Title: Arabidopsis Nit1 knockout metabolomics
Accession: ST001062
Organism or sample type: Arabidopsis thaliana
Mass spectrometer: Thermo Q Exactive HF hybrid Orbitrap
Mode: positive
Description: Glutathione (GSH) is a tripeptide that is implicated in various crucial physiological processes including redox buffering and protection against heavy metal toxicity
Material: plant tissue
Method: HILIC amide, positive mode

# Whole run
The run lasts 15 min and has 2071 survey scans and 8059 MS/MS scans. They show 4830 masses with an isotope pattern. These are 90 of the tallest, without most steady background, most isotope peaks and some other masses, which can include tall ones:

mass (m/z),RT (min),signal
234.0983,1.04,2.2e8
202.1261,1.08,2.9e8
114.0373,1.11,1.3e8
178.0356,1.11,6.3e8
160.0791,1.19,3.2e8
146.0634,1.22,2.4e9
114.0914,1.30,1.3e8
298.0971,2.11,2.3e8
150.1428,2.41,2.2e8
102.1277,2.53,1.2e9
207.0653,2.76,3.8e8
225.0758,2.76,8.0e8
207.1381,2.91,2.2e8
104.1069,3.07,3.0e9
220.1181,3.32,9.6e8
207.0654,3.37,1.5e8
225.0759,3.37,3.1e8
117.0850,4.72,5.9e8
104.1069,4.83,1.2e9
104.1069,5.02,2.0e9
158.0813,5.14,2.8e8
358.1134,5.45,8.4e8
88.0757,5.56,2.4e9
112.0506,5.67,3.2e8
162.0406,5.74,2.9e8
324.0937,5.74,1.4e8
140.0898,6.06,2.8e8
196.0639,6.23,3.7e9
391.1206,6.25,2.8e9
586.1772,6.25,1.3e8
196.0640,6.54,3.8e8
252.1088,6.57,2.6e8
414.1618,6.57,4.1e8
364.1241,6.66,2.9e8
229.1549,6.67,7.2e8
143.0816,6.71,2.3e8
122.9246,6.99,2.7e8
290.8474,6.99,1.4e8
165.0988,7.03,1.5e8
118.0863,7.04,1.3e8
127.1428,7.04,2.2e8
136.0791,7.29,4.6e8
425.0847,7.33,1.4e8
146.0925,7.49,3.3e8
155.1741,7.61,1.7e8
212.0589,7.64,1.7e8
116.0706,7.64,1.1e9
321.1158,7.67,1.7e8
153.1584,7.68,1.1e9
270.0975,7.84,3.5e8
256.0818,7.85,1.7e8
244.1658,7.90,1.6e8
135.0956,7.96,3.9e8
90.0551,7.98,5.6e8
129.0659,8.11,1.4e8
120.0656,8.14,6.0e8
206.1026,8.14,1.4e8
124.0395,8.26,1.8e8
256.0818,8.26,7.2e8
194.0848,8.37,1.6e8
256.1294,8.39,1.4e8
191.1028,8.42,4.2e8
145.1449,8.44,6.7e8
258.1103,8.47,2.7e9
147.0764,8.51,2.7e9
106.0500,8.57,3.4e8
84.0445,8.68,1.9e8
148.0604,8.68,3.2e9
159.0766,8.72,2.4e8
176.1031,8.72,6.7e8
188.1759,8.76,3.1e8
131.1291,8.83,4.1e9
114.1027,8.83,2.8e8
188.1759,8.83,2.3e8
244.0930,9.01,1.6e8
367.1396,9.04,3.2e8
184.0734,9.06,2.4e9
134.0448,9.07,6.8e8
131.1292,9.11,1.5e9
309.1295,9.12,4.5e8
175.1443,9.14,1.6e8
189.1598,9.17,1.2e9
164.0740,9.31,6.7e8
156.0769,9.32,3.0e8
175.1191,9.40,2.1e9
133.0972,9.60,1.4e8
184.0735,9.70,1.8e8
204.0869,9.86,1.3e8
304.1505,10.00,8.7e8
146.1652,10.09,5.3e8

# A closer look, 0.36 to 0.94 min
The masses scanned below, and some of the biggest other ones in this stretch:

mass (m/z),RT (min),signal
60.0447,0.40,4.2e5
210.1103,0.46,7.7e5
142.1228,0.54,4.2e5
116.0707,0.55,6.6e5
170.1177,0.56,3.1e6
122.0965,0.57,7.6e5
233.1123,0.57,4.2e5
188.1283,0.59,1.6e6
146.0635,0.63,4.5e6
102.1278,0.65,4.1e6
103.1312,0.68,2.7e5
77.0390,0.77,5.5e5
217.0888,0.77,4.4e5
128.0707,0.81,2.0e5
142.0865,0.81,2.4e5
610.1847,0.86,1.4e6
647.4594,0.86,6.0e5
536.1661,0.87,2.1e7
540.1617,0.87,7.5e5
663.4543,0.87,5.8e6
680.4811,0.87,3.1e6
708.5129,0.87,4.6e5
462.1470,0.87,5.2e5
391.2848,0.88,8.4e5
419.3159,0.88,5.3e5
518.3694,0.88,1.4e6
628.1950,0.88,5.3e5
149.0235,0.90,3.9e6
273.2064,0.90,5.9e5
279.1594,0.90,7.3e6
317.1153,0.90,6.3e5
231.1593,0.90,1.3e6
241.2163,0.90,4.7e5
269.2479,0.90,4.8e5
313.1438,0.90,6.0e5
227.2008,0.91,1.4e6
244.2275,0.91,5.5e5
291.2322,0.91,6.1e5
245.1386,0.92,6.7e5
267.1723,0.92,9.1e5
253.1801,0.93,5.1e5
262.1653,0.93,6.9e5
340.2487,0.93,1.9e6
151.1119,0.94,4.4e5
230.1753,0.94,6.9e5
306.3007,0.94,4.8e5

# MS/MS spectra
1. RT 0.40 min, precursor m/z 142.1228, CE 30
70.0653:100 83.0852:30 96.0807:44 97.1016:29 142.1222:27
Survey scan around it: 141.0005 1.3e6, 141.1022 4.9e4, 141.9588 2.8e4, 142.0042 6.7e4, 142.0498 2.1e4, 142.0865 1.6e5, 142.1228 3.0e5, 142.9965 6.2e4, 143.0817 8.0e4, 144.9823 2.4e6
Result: Ion formula C8H16NO+; adduct and structure open. Confidence 1.00.
Fragment ions:
70.0653 C4H8N+
83.0852 C6H11+
96.0807 C6H10N+
97.1016 C7H13+
142.1222 C8H16NO+ precursor
Possible structures for C8H17NO2 [M+H-H2O]+ (probability):
Pregabalin, CC(C)CC(CN)CC(=O)O, p=0.18
none of these, p=0.82

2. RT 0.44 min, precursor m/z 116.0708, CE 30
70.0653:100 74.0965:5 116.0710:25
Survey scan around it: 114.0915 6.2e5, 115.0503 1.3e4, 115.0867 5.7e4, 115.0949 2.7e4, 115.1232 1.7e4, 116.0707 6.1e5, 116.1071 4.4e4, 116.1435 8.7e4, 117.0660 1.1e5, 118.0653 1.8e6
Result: Likely Proline, O=C(O)C1CCCN1 or a close isomer (C5H9NO2, [M+H]+). Confidence 0.79. Class: Carboxylic acids and derivatives.
Fragment ions:
70.0653 C4H8N+
116.0710 C5H10NO2+ precursor
Possible structures for C5H9NO2 [M+H]+ (probability):
Proline, O=C(O)C1CCCN1, p=0.43
2-(prop-1-enylamino)acetic acid, CC=CNCC(=O)O, p=0.03
none of these, p=0.54

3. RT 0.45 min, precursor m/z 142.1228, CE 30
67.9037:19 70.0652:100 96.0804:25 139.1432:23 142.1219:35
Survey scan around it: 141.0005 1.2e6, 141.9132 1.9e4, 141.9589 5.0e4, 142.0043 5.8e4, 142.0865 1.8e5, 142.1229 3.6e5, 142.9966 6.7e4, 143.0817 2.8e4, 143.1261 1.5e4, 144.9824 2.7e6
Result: Ion formula C8H16NO+; adduct and structure open. Confidence 0.98.
Fragment ions:
70.0652 C4H8N+
96.0804 C6H10N+
142.1219 C8H16NO+ precursor

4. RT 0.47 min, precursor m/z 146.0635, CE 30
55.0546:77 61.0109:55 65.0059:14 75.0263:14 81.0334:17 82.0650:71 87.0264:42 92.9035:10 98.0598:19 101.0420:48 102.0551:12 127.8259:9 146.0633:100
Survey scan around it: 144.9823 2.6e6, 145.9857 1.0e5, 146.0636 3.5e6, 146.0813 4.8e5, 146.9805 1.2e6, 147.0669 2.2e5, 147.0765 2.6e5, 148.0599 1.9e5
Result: Ion formula C6H12NOS+; adduct and structure open. Confidence 1.00. Class: Sulfoxides.
Fragment ions:
55.0546 C4H7+
61.0109 C2H5S+
65.0059 CH5OS+
75.0263 C3H7S+
81.0334 C5H5O+
82.0650 C5H8N+
87.0264 C4H7S+
98.0598 C5H8NO+
101.0420 C5H9S+
146.0633 C6H12NOS+ precursor

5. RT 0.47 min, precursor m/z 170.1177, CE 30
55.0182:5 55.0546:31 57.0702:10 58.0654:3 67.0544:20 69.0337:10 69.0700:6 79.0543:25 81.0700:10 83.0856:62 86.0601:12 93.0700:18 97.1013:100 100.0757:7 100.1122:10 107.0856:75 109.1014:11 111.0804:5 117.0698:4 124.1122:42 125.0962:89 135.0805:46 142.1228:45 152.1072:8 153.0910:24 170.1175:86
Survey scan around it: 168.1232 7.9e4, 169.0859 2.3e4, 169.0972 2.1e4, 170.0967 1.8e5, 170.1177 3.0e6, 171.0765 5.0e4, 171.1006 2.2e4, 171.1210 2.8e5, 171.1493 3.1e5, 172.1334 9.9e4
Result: Ion formula C9H16NO2+; adduct and structure open. Confidence 1.00.
Fragment ions:
55.0182 C3H3O+
55.0546 C4H7+
57.0702 C4H9+
67.0544 C5H7+
69.0337 C4H5O+
69.0700 C5H9+
79.0543 C6H7+
81.0700 C6H9+
83.0856 C6H11+
86.0601 C4H8NO+
93.0700 C7H9+
97.1013 C7H13+
100.0757 C5H10NO+
100.1122 C6H14N+
107.0856 C8H11+
109.1014 C8H13+
111.0804 C7H11O+
124.1122 C8H14N+
125.0962 C8H13O+
135.0805 C9H11O+
142.1228 C8H16NO+
152.1072 C9H14NO+
153.0910 C9H13O2+
170.1175 C9H16NO2+ precursor

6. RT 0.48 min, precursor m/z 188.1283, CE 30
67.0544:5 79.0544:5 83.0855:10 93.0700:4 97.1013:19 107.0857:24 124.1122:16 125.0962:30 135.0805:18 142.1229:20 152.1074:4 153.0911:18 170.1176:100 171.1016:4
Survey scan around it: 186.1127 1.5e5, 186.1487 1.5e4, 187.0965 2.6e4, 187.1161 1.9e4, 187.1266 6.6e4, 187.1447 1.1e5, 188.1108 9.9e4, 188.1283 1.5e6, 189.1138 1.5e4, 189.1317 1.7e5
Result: Ion C9H18NO3+, likely [M+H]+ of C9H17NO3; structure open. Confidence 0.98. Class: Fatty Acyls.
Fragment ions:
67.0544 C5H7+
79.0544 C6H7+
83.0855 C6H11+
93.0700 C7H9+
97.1013 C7H13+
107.0857 C8H11+
124.1122 C8H14N+
125.0962 C8H13O+
135.0805 C9H11O+
142.1229 C8H16NO+
152.1074 C9H14NO+
153.0911 C9H13O2+
170.1176 C9H16NO2+
Possible structures for C9H17NO3 [M+H]+ (probability):
9-amino-9-oxononanoic acid, NC(=O)CCCCCCCC(=O)O, p=0.35
8-amino-7-oxononanoic acid, CC(N)C(=O)CCCCCC(=O)O, p=0.07
8-amino-2-methyl-8-oxooctanoic acid, CC(CCCCCC(N)=O)C(=O)O, p=0.05
none of these, p=0.53

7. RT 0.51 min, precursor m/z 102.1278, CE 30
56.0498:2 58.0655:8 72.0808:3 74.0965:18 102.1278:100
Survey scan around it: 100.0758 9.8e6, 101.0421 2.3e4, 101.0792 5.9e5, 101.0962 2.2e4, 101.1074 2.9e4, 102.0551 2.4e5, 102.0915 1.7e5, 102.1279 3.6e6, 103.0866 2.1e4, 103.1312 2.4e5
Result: Ion C6H16N+, likely [M+H]+ of C6H15N; structure open. Confidence 0.92. Class: Organonitrogen compounds.
Fragment ions:
58.0655 C3H8N+
72.0808 C4H10N+
74.0965 C4H12N+
102.1278 C6H16N+ precursor
Possible structures for C6H15N [M+H]+ (probability):
Triethylamine, CCN(CC)CC, p=0.45
none of these, p=0.55

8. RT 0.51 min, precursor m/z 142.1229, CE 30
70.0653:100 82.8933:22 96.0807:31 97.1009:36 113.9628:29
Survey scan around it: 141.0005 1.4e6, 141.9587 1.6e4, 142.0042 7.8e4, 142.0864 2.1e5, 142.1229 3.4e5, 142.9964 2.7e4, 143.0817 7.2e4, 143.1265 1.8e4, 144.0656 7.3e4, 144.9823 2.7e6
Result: Ion formula C8H16NO+; adduct and structure open. Confidence 0.99.
Fragment ions:
70.0653 C4H8N+
96.0807 C6H10N+
97.1009 C7H13+
Possible structures for C8H17NO2 [M+H-H2O]+ (probability):
2-aminooctanoic acid, CCCCCCC(N)C(=O)O, p=0.17
none of these, p=0.83

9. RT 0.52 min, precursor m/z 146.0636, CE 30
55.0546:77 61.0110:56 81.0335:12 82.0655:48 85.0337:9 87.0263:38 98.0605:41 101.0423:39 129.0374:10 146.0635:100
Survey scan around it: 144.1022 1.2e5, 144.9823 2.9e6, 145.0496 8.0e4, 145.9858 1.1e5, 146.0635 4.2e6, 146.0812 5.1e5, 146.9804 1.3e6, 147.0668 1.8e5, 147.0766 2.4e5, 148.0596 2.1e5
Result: Ion formula C6H12NOS+; adduct and structure open. Confidence 1.00. Class: Sulfoxides.
Fragment ions:
55.0546 C4H7+
61.0110 C2H5S+
81.0335 C5H5O+
82.0655 C5H8N+
87.0263 C4H7S+
98.0605 C5H8NO+
101.0423 C5H9S+
129.0374 C6H9OS+
146.0635 C6H12NOS+ precursor

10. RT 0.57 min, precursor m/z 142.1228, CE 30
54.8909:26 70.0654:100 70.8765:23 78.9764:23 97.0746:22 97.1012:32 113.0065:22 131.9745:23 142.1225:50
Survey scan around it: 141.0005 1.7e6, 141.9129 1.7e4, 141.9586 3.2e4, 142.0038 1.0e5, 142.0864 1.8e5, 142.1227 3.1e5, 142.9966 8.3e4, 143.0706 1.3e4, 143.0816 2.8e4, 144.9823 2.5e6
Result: Ion formula C8H16NO+; adduct and structure open. The spectrum may be mixed.

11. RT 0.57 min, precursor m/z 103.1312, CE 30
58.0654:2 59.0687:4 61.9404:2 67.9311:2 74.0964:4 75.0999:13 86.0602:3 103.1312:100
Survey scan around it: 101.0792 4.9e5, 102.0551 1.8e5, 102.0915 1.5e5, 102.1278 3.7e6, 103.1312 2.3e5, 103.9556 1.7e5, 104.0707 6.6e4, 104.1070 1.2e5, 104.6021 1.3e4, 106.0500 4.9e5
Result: Ion formula C6H16N+; adduct and structure open. What was isolated is the M+1 isotope of that ion.

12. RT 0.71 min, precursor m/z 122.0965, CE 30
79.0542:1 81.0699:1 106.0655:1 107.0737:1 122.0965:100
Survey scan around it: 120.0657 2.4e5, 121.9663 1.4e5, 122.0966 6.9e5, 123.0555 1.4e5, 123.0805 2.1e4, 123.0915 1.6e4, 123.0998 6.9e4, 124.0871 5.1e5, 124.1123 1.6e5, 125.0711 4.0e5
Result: Ion formula C8H12N+; adduct and structure open. Confidence 1.00.
Fragment ions:
79.0542 C6H7+
81.0699 C6H9+
106.0655 C7H8N+
107.0737 C7H9N+•
122.0965 C8H12N+ precursor

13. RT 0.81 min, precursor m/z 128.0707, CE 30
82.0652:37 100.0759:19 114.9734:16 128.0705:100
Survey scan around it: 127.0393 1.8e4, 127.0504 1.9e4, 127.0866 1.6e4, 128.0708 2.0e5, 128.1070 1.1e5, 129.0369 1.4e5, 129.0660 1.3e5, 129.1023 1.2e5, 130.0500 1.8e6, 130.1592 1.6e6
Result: Ion formula C6H10NO2+; adduct and structure open. Confidence 0.98. Class: Carboxylic acids and derivatives.
Fragment ions:
82.0652 C5H8N+
100.0759 C5H10NO+
128.0705 C6H10NO2+ precursor
Possible structures for C6H9NO2 [M+H]+ (probability):
3,5-dimethyl-2,3-dihydro-1,4-oxazin-6-one, CC1=NC(C)COC1=O, p=0.26
none of these, p=0.74

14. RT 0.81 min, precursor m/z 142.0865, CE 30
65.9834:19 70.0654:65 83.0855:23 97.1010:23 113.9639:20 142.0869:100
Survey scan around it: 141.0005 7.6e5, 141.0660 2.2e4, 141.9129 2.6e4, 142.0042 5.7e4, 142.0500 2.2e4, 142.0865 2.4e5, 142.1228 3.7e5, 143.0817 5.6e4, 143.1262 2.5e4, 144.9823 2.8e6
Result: Ion formula C7H12NO2+; adduct and structure open. Confidence 0.96.
Fragment ions:
70.0654 C4H8N+
83.0855 C6H11+
142.0869 C7H12NO2+ precursor

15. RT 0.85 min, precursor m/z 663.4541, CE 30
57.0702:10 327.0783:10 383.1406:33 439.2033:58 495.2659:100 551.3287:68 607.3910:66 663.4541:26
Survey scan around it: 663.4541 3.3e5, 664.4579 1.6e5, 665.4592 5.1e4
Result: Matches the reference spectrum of Tris(2,4-di-tert-butylphenyl)phosphate. Formula C42H63O4P, ion [M+H]+, structure CC(C)(C)c1ccc(OP(=O)(Oc2ccc(C(C)(C)C)cc2C(C)(C)C)Oc2ccc(C(C)(C)C)cc2C(C)(C)C)c(C(C)(C)C)c1. Compound class: Organic acids and derivatives / Organic phosphoric acids and derivatives.
Fragment ions:
383.1406 C22H24O4P+
439.2033 C26H32O4P+
495.2659 C30H40O4P+
551.3287 C34H48O4P+
607.3910 C38H56O4P+
663.4541 C42H64O4P+ precursor

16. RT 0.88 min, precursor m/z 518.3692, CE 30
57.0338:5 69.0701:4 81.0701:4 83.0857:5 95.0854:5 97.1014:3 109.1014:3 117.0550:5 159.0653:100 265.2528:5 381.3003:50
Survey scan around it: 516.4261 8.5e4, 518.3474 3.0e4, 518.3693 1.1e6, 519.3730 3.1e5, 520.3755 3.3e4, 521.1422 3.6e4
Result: Ion formula C27H52NO8+; adduct and structure open. Confidence 1.00.
Fragment ions:
57.0338 C3H5O+
69.0701 C5H9+
81.0701 C6H9+
83.0857 C6H11+
95.0854 C7H11+
117.0550 C5H9O3+
159.0653 C7H11O4+
265.2528 C18H33O+
381.3003 C23H41O4+

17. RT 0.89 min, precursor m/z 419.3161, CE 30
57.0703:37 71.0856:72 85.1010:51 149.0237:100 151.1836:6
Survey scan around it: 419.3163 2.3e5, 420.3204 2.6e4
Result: Level 4: C26H43O4+.
Fragment ions:
57.0703 C4H9+
71.0856 C5H11+
85.1010 C6H13+
149.0237 C8H5O3+

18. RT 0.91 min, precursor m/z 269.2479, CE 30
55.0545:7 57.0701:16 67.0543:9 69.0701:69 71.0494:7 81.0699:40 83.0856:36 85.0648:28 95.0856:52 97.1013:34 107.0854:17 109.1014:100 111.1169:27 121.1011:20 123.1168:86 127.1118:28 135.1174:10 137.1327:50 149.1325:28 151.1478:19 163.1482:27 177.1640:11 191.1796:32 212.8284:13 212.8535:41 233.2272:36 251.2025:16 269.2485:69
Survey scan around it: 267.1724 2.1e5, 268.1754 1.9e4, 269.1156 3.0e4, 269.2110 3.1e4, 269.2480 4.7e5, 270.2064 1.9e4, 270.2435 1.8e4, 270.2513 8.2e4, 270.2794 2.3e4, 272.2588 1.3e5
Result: Ion C17H33O2+, likely [M+H]+ of C17H32O2; structure open. Confidence 0.85.
Fragment ions:
55.0545 C4H7+
57.0701 C4H9+
67.0543 C5H7+
69.0701 C5H9+
71.0494 C4H7O+
81.0699 C6H9+
83.0856 C6H11+
85.0648 C5H9O+
95.0856 C7H11+
97.1013 C7H13+
107.0854 C8H11+
109.1014 C8H13+
111.1169 C8H15+
121.1011 C9H13+
123.1168 C9H15+
127.1118 C8H15O+
135.1174 C10H15+
137.1327 C10H17+
151.1478 C11H19+
191.1796 C14H23+
233.2272 C17H29+
269.2485 C17H33O2+ precursor
Possible structures for C17H32O2 [M+H]+ (probability):
CC(O)CC1C(C)(O)CCC2C(C)(C)CCCC21C, p=0.16
none of these, p=0.84

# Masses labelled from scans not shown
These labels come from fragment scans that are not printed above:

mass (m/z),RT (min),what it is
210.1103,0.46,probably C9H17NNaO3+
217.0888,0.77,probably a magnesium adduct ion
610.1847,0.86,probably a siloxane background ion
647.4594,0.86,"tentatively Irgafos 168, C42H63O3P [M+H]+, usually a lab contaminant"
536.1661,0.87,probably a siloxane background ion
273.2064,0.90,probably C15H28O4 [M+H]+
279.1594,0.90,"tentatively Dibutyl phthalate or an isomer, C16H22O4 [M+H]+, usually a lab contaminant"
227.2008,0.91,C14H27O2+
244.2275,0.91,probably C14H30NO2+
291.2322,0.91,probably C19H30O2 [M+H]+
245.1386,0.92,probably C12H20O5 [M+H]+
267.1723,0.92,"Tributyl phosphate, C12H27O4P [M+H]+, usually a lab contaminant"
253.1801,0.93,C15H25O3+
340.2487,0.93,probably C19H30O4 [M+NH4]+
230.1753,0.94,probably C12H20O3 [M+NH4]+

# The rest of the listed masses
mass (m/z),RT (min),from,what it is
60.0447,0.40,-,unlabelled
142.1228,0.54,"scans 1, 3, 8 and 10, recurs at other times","C8H16NO+ (perhaps background, or a peak's tail)"
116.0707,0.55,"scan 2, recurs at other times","likely Proline or an isomer, C5H9NO2 [M+H]+ (perhaps background, or a peak's tail)"
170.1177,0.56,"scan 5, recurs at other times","C9H16NO2+ (perhaps background, or a peak's tail)"
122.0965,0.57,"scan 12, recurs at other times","C8H12N+ (perhaps background, or a peak's tail)"
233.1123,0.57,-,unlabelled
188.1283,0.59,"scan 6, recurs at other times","probably C9H17NO3 [M+H]+ (perhaps background, or a peak's tail)"
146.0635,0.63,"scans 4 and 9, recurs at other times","C6H12NOS+ (perhaps background, or a peak's tail)"
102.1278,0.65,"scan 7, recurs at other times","probably C6H15N [M+H]+ (perhaps background, or a peak's tail)"
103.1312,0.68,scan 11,perhaps an isotope peak of C6H16N+
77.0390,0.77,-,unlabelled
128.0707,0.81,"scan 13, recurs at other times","C6H10NO2+ (perhaps background, or a peak's tail)"
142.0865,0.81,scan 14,C7H12NO2+
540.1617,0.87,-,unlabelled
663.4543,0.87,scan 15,"putatively Tris(2,4-di-tert-butylphenyl)phosphate, C42H63O4P [M+H]+, usually a lab contaminant"
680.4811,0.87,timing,"probably [M+NH4]+ of the molecule that gives 663.4543 (putatively Tris(2,4-di-tert-butylphenyl)phosphate), usually a lab contaminant"
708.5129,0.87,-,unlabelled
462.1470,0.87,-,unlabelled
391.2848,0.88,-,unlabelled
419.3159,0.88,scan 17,C26H43O4+
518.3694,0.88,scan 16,C27H52NO8+
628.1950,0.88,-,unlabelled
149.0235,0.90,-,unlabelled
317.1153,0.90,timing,"probably [M+K]+ of the molecule that gives 279.1594 (tentatively Dibutyl phthalate or an isomer), usually a lab contaminant"
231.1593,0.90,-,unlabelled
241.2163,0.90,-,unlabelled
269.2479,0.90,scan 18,probably C17H32O2 [M+H]+
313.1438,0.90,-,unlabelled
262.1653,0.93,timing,probably [M+NH4]+ of the molecule that gives 245.1386 (C12H20O5)
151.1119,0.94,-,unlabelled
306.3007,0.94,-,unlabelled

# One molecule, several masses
- At 0.87 min, 2 masses probably come from one molecule, putatively Tris(2,4-di-tert-butylphenyl)phosphate (C42H63O4P), usually a lab contaminant: 663.4543 [M+H]+ and 680.4811 [M+NH4]+.
- At 0.90 min, 2 masses probably come from one molecule, tentatively Dibutyl phthalate or an isomer (C16H22O4), usually a lab contaminant: 279.1594 [M+H]+ and 317.1153 [M+K]+.
- At 0.92 min, 2 masses probably come from one molecule, C12H20O5: 245.1386 [M+H]+ and 262.1653 [M+NH4]+.